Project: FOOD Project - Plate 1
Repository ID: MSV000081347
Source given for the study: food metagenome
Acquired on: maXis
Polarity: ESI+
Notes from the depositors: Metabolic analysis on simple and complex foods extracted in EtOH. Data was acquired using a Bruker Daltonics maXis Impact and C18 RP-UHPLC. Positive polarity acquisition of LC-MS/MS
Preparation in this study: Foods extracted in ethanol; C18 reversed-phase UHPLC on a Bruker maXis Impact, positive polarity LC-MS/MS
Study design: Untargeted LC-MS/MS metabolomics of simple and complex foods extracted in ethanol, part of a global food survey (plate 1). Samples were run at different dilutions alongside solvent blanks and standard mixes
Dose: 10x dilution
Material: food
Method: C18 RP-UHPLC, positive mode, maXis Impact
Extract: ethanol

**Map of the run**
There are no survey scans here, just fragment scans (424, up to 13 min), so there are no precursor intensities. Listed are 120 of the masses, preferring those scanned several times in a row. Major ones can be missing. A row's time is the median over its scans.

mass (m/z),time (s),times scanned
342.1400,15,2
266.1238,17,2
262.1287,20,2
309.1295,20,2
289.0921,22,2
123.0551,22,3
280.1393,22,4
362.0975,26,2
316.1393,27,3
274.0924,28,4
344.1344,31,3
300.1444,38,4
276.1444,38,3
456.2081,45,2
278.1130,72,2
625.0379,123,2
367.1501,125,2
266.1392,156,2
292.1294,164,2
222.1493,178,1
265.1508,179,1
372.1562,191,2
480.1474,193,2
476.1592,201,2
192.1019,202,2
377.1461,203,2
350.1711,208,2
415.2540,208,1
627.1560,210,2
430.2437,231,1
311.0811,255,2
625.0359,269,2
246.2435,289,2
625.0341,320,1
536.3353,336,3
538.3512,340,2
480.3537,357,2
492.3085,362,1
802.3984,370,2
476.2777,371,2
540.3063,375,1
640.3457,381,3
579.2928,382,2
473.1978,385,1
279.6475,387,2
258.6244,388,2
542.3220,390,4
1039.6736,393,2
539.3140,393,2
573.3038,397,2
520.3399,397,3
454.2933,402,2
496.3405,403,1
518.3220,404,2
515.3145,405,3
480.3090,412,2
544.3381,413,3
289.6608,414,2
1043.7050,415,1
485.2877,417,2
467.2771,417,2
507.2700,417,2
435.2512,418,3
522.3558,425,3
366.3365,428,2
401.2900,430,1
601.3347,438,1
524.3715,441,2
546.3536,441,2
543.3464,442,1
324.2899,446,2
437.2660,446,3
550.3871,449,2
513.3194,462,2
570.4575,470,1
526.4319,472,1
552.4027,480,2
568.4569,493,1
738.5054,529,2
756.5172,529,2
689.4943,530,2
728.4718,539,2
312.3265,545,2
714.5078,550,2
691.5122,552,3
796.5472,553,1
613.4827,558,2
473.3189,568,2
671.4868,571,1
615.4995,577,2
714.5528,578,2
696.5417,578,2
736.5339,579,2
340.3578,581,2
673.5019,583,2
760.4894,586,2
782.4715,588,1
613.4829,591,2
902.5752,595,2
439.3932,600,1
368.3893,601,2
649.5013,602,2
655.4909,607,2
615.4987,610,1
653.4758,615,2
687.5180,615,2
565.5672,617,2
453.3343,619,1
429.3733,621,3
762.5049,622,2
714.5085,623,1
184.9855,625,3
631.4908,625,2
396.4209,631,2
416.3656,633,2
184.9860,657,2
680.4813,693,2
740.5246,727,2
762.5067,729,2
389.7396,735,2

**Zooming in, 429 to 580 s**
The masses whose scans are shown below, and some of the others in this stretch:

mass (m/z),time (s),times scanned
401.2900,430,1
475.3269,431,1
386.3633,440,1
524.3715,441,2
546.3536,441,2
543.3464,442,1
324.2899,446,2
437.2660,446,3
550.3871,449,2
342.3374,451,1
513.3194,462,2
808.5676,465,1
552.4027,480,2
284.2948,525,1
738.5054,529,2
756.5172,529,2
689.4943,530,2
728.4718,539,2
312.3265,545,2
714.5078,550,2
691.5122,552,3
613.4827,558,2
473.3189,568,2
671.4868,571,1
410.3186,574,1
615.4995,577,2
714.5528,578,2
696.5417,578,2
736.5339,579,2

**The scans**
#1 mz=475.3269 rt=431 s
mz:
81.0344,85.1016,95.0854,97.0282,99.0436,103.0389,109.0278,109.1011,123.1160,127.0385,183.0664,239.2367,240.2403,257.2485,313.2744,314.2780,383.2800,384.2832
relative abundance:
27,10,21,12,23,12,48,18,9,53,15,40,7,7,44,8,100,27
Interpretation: Precursor loses C6H10O5 to 313.2744. Fragments with one fitting formula: 127.0385 C6H7O3+, 109.1011 C8H13+, 109.0278 C6H5O2+, 103.0389 C4H7O3+, 99.0436 C5H7O2+, 97.0282 C5H5O2+, 95.0854 C7H11+.

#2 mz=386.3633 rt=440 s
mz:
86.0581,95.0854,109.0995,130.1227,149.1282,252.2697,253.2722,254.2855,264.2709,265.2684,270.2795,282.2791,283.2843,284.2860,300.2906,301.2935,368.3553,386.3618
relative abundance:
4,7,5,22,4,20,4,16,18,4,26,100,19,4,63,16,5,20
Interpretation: Fragments with one fitting formula: 130.1227 C7H16NO+, 95.0854 C7H11+.

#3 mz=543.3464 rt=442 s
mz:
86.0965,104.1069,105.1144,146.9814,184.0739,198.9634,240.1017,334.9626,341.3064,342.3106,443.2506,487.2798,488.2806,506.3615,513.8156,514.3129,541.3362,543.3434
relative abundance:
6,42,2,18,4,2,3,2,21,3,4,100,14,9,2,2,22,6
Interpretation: Fragments with one fitting formula: 104.1069 C5H14NO+, 86.0965 C5H12N+. Often a marker: 104.1069 (choline); isomers are possible.

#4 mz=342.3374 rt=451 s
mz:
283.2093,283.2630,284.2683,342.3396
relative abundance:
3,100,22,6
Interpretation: Ion formula probably C21H44NO2+. Class: Organonitrogen compounds.
Fragment ions:
- 342.3396 precursor
- 283.2630 C18H35O2+

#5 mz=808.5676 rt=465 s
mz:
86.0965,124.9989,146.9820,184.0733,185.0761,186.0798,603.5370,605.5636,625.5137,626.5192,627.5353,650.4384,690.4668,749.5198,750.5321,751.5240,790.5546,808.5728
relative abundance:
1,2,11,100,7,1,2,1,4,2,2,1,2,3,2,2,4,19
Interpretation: Likely formula C42H82NO11P ([M+H]+, ion C42H83NO11P+). Class: Glycerophospholipids.
Fragment ions:
- 808.5728 precursor
- 184.0733 C5H15NO4P+

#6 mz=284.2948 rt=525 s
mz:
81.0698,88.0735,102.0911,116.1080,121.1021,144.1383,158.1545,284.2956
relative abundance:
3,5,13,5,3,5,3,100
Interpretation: Likely formula C18H37NO ([M+H]+, ion C18H38NO+). Class: Fatty Acyls.
Fragment ions:
- 284.2956 precursor
- 158.1545 C9H20NO+
- 144.1383 C8H18NO+
- 102.0911 C5H12NO+
- 81.0698 C6H9+

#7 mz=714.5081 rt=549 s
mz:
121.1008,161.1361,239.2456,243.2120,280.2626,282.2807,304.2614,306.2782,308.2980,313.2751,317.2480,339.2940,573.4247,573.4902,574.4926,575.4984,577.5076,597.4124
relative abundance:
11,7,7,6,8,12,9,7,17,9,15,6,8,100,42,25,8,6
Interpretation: The ion is C39H73NO8P+.

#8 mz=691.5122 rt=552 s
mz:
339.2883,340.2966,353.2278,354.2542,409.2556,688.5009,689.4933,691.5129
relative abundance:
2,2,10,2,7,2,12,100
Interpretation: Ion formula probably C39H72NaO8+.

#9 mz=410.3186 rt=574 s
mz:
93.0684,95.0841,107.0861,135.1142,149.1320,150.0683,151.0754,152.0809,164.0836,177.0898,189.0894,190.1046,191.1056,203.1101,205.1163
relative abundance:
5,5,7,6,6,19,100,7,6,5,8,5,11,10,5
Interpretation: Fragments with one fitting formula: 151.0754 C9H11O2+, 149.1320 C11H17+. Tentative formulas, best first: C24H45NO2P+ 0.15.

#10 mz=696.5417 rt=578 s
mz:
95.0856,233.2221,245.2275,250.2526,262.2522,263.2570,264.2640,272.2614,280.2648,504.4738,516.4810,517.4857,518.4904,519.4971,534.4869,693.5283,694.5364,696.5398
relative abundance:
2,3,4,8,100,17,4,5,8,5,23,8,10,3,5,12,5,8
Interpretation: Tentatively the lipid HexCer 34:2;O3 (C40H75NO9, [M+H-H2O]+). This ion alone may not settle the call.
Fragment ions:
- 534.4869 C34H64NO3+
- 262.2522 C18H32N+
- 250.2526 C17H32N+

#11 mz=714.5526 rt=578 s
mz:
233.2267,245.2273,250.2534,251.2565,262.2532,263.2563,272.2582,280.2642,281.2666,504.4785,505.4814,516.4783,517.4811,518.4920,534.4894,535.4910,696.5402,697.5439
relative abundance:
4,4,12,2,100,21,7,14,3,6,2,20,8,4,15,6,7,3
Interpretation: Comes out with scan 10, and the two masses fit one molecule, C40H75NO9, as [M+H-H2O]+ there and [M+H]+ here. Tentatively the lipid HexCer 34:2;O3 (C40H75NO9, [M+H]+).
Fragment ions:
- 696.5402 C40H74NO8+
- 518.4920 C34H64NO2+
- 516.4783 C34H62NO2+
- 272.2582 C16H34NO2+
- 262.2532 C18H32N+
- 250.2534 C17H32N+
- 233.2267 C17H29+

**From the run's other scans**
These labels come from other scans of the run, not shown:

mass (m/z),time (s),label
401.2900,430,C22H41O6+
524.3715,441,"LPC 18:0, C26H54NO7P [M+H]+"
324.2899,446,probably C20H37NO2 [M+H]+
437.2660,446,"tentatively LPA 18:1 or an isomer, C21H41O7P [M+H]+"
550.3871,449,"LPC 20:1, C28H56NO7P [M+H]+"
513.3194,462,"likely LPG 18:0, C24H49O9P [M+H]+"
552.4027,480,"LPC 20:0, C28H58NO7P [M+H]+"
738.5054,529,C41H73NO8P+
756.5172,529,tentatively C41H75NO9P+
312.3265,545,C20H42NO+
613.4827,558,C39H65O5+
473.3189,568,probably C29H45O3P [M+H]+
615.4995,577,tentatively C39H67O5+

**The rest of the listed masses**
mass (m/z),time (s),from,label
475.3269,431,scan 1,unknown
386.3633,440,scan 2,unknown
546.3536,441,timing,probably [M+Na]+ of the molecule that gives 524.3715 (LPC 18:0)
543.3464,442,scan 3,unknown
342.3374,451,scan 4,tentatively C21H44NO2+
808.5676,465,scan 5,probably C42H82NO11P [M+H]+
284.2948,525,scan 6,probably C18H37NO [M+H]+
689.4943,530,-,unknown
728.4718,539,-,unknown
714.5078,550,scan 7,probably C39H73NO8P+
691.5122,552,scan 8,tentatively C39H72NaO8+
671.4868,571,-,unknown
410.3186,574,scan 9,unknown
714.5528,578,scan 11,"tentatively HexCer 34:2;O3, C40H75NO9 [M+H]+"
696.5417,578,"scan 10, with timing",probably [M+H-H2O]+ of the molecule that gives 714.5528 (tentatively HexCer 34:2;O3)
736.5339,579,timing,probably [M+Na]+ of the molecule that gives 714.5528 (tentatively HexCer 34:2;O3)

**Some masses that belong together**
- At 441 s, 2 masses probably come from one molecule, LPC 18:0 (C26H54NO7P): 524.3715 [M+H]+ and 546.3536 [M+Na]+.
- At 578 s, 3 masses probably come from one molecule, tentatively HexCer 34:2;O3 (C40H75NO9): 714.5528 [M+H]+, 736.5339 [M+Na]+ and 696.5417 [M+H-H2O]+.